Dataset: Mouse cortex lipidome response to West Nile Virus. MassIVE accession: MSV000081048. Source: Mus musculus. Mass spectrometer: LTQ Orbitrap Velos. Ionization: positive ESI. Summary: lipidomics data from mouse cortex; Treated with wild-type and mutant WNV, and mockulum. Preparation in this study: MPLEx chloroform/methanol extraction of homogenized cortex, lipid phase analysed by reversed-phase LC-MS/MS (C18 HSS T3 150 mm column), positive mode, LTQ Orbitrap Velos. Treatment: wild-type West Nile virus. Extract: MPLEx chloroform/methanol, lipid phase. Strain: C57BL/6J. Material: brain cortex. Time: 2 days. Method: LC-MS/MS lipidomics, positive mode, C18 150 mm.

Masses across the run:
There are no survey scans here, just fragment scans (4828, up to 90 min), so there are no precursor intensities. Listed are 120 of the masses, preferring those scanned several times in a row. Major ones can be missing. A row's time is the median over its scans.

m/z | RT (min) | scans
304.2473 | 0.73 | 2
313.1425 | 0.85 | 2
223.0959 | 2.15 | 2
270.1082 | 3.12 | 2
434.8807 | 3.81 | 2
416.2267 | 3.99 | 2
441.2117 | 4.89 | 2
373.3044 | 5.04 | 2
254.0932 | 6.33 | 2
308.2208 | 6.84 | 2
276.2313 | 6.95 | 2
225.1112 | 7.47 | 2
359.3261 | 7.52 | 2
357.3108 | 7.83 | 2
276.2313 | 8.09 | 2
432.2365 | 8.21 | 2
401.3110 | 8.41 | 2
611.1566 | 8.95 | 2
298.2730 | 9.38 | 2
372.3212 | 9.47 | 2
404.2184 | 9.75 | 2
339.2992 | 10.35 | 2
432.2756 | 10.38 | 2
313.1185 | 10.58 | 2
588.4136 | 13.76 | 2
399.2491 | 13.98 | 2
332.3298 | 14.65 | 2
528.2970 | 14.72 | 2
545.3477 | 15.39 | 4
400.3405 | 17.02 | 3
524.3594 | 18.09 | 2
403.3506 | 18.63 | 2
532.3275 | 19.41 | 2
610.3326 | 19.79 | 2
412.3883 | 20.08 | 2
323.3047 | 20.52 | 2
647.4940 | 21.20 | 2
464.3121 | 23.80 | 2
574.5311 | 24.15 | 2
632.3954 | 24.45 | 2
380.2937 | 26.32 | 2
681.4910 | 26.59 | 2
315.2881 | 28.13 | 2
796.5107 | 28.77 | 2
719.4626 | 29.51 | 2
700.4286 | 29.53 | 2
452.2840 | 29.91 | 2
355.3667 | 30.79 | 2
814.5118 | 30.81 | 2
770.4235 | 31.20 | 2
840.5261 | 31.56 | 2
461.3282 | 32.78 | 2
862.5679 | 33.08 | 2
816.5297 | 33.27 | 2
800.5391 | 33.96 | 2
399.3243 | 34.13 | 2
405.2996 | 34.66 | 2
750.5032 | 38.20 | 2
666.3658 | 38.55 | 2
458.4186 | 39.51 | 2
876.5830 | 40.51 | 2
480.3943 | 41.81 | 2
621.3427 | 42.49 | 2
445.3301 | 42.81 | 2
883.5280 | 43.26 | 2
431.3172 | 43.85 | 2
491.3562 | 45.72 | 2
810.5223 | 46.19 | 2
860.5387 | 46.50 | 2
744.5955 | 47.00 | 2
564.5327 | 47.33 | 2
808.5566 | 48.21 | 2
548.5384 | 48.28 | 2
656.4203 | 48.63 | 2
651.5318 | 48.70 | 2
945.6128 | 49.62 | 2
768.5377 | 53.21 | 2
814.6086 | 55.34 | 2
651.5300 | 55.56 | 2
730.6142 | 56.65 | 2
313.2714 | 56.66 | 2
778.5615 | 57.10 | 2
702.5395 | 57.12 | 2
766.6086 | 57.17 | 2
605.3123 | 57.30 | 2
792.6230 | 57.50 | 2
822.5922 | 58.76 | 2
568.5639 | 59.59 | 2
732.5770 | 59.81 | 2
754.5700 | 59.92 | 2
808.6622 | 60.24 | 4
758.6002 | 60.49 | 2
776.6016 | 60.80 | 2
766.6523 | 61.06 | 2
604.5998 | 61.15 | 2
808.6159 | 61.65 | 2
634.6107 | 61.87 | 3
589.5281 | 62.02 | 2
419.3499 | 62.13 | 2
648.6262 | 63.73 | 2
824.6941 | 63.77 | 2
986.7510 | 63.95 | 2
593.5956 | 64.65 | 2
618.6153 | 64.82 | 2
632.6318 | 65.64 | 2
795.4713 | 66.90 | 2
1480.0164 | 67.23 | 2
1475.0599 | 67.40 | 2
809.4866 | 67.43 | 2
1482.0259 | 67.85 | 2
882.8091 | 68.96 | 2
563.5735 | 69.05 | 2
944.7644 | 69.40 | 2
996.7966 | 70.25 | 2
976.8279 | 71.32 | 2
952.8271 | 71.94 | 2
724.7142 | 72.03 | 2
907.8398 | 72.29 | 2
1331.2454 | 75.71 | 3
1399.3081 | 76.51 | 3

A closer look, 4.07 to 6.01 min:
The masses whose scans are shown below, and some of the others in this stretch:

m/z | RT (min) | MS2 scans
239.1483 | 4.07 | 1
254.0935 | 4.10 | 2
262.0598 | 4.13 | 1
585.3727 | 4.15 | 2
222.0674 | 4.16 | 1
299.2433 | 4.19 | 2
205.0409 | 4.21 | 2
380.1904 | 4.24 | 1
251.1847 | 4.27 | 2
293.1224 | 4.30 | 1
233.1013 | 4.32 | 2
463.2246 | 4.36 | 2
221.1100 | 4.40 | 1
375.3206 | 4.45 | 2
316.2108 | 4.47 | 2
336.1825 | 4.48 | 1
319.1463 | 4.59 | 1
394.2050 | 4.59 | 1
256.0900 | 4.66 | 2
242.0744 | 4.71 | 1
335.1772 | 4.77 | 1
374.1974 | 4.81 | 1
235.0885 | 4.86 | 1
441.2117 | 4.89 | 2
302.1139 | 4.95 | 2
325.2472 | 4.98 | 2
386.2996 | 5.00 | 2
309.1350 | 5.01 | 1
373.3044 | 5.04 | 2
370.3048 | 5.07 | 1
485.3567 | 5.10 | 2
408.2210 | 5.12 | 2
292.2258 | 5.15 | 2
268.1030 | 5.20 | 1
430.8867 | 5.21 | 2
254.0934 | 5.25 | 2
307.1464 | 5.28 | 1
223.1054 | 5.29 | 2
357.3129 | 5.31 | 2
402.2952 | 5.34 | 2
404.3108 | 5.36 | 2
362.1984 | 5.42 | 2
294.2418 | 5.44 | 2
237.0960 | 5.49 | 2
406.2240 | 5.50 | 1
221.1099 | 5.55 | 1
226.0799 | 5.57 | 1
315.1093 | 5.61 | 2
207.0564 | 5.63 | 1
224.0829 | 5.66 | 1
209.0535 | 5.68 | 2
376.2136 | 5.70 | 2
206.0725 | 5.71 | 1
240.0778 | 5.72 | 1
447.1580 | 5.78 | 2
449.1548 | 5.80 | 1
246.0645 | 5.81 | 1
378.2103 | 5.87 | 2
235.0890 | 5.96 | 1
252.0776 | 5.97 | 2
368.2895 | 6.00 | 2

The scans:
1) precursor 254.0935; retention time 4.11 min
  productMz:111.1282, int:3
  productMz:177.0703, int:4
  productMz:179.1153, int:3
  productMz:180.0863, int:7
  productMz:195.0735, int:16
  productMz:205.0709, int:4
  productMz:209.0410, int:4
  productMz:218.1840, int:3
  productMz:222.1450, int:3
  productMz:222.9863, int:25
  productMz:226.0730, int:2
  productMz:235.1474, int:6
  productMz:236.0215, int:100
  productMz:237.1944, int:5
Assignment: The ion is C13H17ClNO2+. A better scan would help confirm this. Much of the strong signal is not assigned to this ion.

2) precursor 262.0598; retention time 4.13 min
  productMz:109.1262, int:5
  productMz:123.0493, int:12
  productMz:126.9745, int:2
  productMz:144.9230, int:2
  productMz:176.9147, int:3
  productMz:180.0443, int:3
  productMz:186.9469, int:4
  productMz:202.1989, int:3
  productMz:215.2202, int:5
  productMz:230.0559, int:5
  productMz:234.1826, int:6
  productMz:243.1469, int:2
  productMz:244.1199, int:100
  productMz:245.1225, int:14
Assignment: The ion is C12H14ClNNaO2+. Another ion of the same compound would help confirm this. Much of the strong signal is not assigned to this ion.

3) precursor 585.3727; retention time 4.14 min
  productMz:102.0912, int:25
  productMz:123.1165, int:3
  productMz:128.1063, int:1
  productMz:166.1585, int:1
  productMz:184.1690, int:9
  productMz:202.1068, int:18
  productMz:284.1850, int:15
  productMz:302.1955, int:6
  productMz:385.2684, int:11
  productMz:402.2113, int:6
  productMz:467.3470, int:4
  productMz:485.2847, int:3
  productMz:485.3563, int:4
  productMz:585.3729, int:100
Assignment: C30H53N2O9+; most likely C30H52N2O9 as [M+H]+. No structure assigned. Confidence 0.71.
Annotated peaks:
  102.0912 C5H12NO+
  123.1165 C9H15+
  128.1063 C7H14NO+
  166.1585 C11H20N+
  184.1690 C11H22NO+
  202.1068 C9H16NO4+
  284.1850 C15H26NO4+
  302.1955 C15H28NO5+
  385.2684 C20H37N2O5+
  402.2113 C19H32NO8+
  467.3470 C26H47N2O5+
  485.2847 C24H41N2O8+
  485.3563 C26H49N2O6+
  585.3729 C30H53N2O9+ precursor

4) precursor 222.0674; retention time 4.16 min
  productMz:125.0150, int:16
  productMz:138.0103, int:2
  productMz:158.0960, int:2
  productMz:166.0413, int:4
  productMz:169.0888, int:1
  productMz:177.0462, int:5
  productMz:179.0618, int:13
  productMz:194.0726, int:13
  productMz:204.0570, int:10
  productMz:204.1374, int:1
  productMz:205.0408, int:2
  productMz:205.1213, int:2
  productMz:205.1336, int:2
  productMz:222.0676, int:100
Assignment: The ion is C12H13ClNO+. Confidence 0.98.
Annotated peaks:
  125.0150 C7H6Cl+
  138.0103 C7H5ClN+
  158.0960 C11H12N+
  166.0413 C9H9ClN+
  177.0462 C11H10Cl+
  179.0618 C11H12Cl+
  194.0726 C11H13ClN+
  204.0570 C12H11ClN+
  205.0408 C12H10ClO+
  222.0676 C12H13ClNO+ precursor

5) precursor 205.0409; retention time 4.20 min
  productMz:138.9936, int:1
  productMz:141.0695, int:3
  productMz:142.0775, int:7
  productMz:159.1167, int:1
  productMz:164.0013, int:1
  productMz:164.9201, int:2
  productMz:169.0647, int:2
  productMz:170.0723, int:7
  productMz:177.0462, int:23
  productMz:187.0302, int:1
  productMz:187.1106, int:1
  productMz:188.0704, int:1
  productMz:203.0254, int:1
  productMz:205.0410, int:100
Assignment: The ion is C12H10ClO+. Confidence 0.99.
Annotated peaks:
  141.0695 C11H9+
  142.0775 C11H10+•
  169.0647 C12H9O+
  170.0723 C12H10O+•
  177.0462 C11H10Cl+
  187.0302 C12H8Cl+
  205.0410 C12H10ClO+ precursor
Chance of each structure for C12H9ClO [M+H]+:
  0.06 Clc1ccccc1C=Cc1ccco1 (in silico)
  0.05 2-[(E)-2-(4-chlorophenyl)ethenyl]furan, Clc1ccc(C=Cc2ccco2)cc1
  0.89 not listed

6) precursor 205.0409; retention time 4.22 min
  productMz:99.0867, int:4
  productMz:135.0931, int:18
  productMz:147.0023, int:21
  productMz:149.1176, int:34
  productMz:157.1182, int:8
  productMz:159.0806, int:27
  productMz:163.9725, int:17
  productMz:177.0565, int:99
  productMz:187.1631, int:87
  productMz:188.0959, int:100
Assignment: The ion is C12H10ClO+. A better scan would help confirm this. Much of the strong signal is not assigned to this ion.

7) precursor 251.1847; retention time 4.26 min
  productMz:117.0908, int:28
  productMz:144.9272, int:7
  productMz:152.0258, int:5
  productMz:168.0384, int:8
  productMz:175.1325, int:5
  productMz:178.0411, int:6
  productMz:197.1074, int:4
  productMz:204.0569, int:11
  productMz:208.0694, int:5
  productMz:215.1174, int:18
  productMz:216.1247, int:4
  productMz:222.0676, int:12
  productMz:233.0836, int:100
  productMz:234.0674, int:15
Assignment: C12H27O5+; most likely C12H26O5 as [M+H]+. No structure assigned.

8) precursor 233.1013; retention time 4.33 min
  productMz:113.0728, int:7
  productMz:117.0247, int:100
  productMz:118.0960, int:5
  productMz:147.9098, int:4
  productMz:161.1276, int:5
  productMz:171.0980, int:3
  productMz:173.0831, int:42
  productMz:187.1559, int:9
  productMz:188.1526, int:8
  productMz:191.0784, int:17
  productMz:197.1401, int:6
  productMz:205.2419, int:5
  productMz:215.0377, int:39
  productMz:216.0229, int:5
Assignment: The ion is C10H17O6+. A better scan would help confirm this. Much of the strong signal is not assigned to this ion.

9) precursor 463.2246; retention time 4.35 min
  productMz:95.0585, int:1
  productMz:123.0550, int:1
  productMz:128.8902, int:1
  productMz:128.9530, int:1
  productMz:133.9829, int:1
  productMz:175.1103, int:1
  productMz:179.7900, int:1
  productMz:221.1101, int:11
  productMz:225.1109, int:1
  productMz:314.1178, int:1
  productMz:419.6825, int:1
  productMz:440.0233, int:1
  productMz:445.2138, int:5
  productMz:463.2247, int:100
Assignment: Mass differences fit H2O to 445.2138. Fragments with one fitting formula: 123.0550 C6H7N2O+.

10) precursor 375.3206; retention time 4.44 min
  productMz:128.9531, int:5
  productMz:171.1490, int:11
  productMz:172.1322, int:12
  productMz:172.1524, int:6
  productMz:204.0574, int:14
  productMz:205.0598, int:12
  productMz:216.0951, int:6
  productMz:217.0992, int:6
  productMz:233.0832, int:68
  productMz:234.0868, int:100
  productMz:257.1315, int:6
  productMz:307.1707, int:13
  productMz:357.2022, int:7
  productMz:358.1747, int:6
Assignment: Fragments with one fitting formula: 171.1490 C9H19N2O+.

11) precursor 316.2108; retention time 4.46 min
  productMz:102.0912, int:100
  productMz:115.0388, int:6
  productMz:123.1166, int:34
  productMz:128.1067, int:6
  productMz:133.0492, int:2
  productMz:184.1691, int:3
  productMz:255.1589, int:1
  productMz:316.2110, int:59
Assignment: C16H30NO5+; most likely C16H29NO5 as [M+H]+. No structure assigned. Confidence 0.90.
Annotated peaks:
  102.0912 C5H12NO+
  115.0388 C5H7O3+
  123.1166 C9H15+
  128.1067 C7H14NO+
  316.2110 C16H30NO5+ precursor
Chance of each structure for C16H29NO5 [M+H]+:
  0.11 COC(=O)CCC(=O)OCCN1C(C)(C)CC(O)CC1(C)C
  0.03 CC1(C)CC(OC(=O)CCCC(=O)O)CC(C)(C)N1CCO (in silico)
  0.03 COC(=O)CCC(=O)OC1CC(C)(C)N(CCO)C(C)(C)C1 (in silico)
  0.83 not listed

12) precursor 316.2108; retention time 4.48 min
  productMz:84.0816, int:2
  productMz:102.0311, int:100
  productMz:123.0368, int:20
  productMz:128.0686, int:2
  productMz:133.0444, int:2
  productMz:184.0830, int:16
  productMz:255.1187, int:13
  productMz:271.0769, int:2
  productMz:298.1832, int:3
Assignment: Ion formula probably C16H30NO5+. Confidence 0.82.

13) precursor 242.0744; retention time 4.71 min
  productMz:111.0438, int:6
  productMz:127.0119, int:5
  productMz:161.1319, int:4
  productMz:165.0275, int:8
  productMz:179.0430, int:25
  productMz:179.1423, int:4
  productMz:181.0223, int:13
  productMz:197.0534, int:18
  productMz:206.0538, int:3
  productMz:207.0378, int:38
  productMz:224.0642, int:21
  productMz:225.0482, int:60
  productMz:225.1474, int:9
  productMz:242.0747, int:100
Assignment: Ion formula probably C12H15ClNO2+. What was isolated is the M+2 isotope of that ion.

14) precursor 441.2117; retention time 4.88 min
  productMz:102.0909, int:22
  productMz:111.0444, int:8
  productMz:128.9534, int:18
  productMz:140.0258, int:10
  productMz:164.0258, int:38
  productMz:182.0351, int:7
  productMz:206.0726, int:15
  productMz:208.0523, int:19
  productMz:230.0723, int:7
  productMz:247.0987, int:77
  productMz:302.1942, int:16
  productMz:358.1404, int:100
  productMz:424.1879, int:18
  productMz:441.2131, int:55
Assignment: Ion formula probably C23H29N4O5+. A better scan would help confirm this. Confidence 0.70.
Annotated peaks:
  102.0909 C5H12NO+
  111.0444 C6H7O2+
  206.0726 C15H10O+•
  208.0523 C14H8O2+•
  247.0987 C17H13NO+•
  358.1404 C18H20N3O5+
  424.1879 C23H26N3O5+
  441.2131 C23H29N4O5+ precursor

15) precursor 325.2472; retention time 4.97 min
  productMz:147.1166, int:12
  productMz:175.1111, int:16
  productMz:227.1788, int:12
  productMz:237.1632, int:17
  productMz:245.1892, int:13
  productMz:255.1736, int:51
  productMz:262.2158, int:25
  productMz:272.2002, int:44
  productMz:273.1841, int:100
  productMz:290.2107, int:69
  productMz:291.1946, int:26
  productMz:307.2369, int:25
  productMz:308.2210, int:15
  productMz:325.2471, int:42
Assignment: Ion formula probably C18H33N2O3+. Another ion of the same compound would help confirm this. Confidence 0.53.
Annotated peaks:
  147.1166 C11H15+
  175.1111 C12H15O+
  227.1788 C17H23+
  245.1892 C17H25O+
  262.2158 C17H28NO+
  272.2002 C18H26NO+
  290.2107 C18H28NO2+
  307.2369 C18H31N2O2+
  308.2210 C18H30NO3+
  325.2471 C18H33N2O3+ precursor

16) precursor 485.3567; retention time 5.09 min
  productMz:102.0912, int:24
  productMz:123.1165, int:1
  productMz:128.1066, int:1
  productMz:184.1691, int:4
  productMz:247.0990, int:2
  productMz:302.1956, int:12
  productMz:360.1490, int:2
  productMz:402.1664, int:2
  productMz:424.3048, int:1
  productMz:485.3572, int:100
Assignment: Likely CC1(C)CC(OC(=O)CCC(=O)OC2CC(C)(C)N(CCO)C(C)(C)C2)CC(C)(C)N1CCO (C26H48N2O6, [M+H]+). Confidence 0.70.
Annotated peaks:
  102.0912 C5H12NO+
  123.1165 C9H15+
  128.1066 C7H14NO+
  184.1691 C11H22NO+ from *C1CC(C)(C)N(CCO)C(C)(C)C1
  302.1956 C15H28NO5+ from *OC(=O)CCC(=O)OC1CC(C)(C)N(CCO)C(C)(C)C1
  424.3048 C24H42NO5+
  485.3572 C26H49N2O6+ precursor
Chance of each structure for C26H48N2O6 [M+H]+:
  0.70 CC1(C)CC(OC(=O)CCC(=O)OC2CC(C)(C)N(CCO)C(C)(C)C2)CC(C)(C)N1CCO
  0.04 CCON1C(C)(C)CC(OC(=O)CCC(=O)OC2CC(C)(C)N(OCC)C(C)(C)C2)CC1(C)C
  0.26 not listed

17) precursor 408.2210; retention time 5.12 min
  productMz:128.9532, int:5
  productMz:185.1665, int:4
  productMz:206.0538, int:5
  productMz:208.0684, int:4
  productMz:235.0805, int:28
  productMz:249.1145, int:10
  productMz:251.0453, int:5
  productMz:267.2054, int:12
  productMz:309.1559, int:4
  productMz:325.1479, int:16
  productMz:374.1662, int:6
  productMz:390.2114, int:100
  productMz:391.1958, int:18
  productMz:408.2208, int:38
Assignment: Mass differences fit NH3 to 391.1958, H2O to 390.2114. Tentative formulas, best first: C18H34NO9+ 0.90. Top candidate: [M+H]+ of C18H33NO9. Assuming C18H34NO9+: assigned product ions: 391.1958 C18H31O9+, 390.2114 C18H32NO8+, 325.1479 C13H25O9+, 235.0805 C9H15O7+.

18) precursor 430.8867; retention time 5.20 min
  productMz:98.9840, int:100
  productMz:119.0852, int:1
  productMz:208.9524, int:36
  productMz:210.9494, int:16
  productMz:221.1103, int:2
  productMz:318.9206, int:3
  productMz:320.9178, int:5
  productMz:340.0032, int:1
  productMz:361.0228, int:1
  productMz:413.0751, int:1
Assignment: Reads as inorganic or metal-containing ion. Confidence 0.80.

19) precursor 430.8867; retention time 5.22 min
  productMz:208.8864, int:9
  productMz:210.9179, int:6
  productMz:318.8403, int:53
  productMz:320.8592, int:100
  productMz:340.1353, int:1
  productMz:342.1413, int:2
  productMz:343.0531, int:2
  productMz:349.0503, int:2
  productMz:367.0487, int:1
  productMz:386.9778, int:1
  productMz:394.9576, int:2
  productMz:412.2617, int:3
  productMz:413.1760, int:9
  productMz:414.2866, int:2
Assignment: Reads as inorganic or metal-containing ion. Confidence 0.80.

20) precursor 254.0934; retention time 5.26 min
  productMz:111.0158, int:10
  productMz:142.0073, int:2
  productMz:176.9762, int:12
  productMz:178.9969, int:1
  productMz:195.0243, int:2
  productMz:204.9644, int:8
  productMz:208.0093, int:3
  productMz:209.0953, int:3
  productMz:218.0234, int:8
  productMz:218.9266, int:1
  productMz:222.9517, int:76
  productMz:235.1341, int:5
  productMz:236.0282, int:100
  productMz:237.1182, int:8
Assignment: The ion is C13H17ClNO2+. A better scan would help confirm this. Much of the strong signal is not assigned to this ion.

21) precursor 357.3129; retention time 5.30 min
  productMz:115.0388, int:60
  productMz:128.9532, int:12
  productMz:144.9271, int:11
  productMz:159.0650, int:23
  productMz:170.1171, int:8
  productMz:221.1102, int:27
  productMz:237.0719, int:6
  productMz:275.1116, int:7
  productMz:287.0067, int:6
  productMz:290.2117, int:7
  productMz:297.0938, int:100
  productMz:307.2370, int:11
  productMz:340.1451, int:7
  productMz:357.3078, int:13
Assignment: Fragments with one fitting formula: 115.0388 C5H7O3+.

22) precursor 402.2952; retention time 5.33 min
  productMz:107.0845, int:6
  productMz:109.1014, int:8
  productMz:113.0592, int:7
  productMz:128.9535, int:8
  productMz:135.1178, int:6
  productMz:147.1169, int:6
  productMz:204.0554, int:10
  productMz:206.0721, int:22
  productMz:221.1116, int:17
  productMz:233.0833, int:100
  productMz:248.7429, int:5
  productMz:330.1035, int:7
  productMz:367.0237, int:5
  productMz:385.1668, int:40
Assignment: Fragments with one fitting formula: 147.1169 C11H15+, 109.1014 C8H13+.

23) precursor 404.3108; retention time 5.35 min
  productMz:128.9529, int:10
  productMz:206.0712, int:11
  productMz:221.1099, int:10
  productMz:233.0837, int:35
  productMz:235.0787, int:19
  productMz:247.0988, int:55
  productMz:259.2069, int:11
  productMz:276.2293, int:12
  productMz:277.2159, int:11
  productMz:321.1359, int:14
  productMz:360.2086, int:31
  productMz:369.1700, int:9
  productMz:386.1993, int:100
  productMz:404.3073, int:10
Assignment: No confident match or formula.

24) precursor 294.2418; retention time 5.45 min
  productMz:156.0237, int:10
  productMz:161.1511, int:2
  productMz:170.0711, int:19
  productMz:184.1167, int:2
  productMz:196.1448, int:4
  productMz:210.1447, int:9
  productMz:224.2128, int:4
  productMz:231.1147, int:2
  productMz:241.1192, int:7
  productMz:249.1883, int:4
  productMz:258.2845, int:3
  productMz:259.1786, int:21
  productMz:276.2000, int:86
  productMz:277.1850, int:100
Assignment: The ion is C18H32NO2+. A better scan would help confirm this. Much of the strong signal is not assigned to this ion.

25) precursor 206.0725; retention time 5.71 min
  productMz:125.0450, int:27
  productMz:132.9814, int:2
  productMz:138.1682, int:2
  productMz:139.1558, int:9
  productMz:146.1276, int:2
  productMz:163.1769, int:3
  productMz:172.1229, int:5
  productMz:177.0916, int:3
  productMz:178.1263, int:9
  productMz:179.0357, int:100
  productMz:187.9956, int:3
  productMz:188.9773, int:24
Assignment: The ion is C12H13ClN+. A better scan would help confirm this. Much of the strong signal is not assigned to this ion.

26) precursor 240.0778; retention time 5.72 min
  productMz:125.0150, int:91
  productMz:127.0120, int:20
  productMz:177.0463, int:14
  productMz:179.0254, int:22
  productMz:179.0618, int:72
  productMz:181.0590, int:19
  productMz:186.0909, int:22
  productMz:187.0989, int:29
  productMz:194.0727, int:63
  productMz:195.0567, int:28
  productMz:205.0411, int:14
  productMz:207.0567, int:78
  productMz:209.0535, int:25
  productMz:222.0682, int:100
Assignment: The ion is C12H15ClNO2+. Confidence 1.00.
Annotated peaks:
  125.0150 C7H6Cl+
  177.0463 C11H10Cl+
  179.0254 C10H8ClO+
  179.0618 C11H12Cl+
  186.0909 C12H12NO+
  187.0989 C12H13NO+•
  194.0727 C11H13ClN+
  195.0567 C11H12ClO+
  205.0411 C12H10ClO+
  222.0682 C12H13ClNO+

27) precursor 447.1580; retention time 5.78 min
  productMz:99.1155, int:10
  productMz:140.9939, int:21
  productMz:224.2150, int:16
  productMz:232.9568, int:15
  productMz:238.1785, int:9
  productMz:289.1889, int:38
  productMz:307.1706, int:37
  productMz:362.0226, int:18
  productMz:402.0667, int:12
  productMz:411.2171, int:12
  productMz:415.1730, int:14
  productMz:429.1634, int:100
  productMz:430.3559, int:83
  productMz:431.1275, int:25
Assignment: Ion formula probably C22H25ClFN4O3+.

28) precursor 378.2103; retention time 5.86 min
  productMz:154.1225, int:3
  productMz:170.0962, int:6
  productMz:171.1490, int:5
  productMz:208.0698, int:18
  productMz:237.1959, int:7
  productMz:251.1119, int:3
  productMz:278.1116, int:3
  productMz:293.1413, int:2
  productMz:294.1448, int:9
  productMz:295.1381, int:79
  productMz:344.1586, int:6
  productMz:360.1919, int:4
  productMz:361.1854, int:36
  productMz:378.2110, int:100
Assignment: Mass differences fit NH3 to 361.1854. Fragments with one fitting formula: 171.1490 C9H19N2O+, 170.0962 C12H12N+. Tentative formulas, best first: C16H29N5NaO4+ 0.11.

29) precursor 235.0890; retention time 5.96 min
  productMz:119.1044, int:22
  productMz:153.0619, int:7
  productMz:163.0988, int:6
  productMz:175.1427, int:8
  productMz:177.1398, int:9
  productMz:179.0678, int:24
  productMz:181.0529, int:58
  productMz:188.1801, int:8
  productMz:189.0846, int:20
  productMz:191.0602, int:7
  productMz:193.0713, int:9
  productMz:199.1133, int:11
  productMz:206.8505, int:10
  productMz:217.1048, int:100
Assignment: Mass differences fit HCl to 199.1133, CH2O2 to 189.0846.

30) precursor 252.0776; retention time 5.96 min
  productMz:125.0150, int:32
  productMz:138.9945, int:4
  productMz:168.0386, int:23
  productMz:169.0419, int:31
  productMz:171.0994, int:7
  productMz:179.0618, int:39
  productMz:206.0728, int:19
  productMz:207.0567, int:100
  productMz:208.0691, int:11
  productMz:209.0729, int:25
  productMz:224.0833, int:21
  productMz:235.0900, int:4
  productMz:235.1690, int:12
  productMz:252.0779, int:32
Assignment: C13H15ClNO2+; most likely C13H14ClNO2 as [M+H]+. No structure assigned. Confidence 0.85.
Annotated peaks:
  125.0150 C7H6Cl+
  138.9945 C7H4ClO+
  169.0419 C9H10ClO+
  179.0618 C11H12Cl+
  206.0728 C12H13ClN+
  207.0567 C12H12ClO+
  209.0729 C12H14ClO+
  224.0833 C12H15ClNO+
  252.0779 C13H15ClNO2+ precursor
Chance of each structure for C13H14ClNO2 [M+H]+:
  0.20 N-[(1S)-1-(2-chlorophenyl)-2-oxocyclohexyl]formamide, O=CNC1(c2ccccc2Cl)CCCCC1=O (in silico)
  0.80 not listed

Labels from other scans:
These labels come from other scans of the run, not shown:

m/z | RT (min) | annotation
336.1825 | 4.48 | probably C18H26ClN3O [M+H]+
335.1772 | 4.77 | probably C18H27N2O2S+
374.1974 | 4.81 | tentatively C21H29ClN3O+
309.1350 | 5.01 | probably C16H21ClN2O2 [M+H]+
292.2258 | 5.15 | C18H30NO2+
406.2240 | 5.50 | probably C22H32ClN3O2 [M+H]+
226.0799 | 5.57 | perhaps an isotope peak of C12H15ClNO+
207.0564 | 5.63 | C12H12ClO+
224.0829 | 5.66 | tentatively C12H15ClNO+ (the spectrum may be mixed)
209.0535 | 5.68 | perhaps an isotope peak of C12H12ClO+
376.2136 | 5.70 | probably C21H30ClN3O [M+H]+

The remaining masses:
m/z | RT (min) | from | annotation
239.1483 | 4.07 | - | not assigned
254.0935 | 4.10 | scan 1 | probably C13H17ClNO2+ (the spectrum may be mixed)
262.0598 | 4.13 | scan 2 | probably C12H14ClNNaO2+ (the spectrum may be mixed)
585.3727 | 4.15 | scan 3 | probably C30H52N2O9 [M+H]+
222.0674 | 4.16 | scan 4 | C12H13ClNO+
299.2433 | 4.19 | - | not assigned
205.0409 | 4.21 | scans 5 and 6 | C12H10ClO+
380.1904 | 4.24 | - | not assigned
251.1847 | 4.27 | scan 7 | probably C12H26O5 [M+H]+
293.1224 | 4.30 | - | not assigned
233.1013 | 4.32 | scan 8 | probably C10H17O6+ (the spectrum may be mixed)
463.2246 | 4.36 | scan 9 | not assigned
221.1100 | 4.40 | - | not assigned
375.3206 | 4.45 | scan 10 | not assigned
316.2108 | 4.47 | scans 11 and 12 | probably C16H29NO5 [M+H]+
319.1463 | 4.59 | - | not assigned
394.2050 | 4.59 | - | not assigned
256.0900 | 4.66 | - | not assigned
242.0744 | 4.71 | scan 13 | perhaps an isotope peak of C12H15ClNO2+
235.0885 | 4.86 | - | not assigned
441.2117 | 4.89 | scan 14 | tentatively C23H29N4O5+
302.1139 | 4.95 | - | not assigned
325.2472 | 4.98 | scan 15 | tentatively C18H33N2O3+
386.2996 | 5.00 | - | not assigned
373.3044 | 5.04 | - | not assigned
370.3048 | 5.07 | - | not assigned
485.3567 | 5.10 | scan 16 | likely CC1(C)CC(OC(=O)CCC(=O)OC2CC(C)(C)N(CCO)C(C)(C)C2)CC(C)(C)N1CCO, C26H48N2O6 [M+H]+, usually a lab contaminant
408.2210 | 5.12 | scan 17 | not assigned
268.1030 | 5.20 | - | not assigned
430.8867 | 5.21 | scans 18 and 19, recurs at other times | probably an inorganic or metal-containing ion (perhaps background, or a peak's tail)
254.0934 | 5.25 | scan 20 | probably C13H17ClNO2+ (the spectrum may be mixed)
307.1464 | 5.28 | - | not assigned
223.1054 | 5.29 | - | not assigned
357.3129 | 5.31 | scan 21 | not assigned
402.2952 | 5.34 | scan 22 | not assigned
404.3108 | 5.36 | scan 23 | not assigned
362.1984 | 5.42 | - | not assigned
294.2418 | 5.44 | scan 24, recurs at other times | probably C18H32NO2+ (the spectrum may be mixed) (perhaps background, or a peak's tail)
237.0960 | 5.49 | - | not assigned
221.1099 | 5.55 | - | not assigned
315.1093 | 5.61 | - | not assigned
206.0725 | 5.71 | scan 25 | probably C12H13ClN+ (the spectrum may be mixed)
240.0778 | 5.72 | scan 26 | C12H15ClNO2+
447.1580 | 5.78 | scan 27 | tentatively C22H25ClFN4O3+
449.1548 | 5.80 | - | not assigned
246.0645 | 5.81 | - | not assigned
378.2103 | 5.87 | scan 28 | not assigned
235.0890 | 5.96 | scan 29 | not assigned
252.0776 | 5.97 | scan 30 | probably C13H14ClNO2 [M+H]+
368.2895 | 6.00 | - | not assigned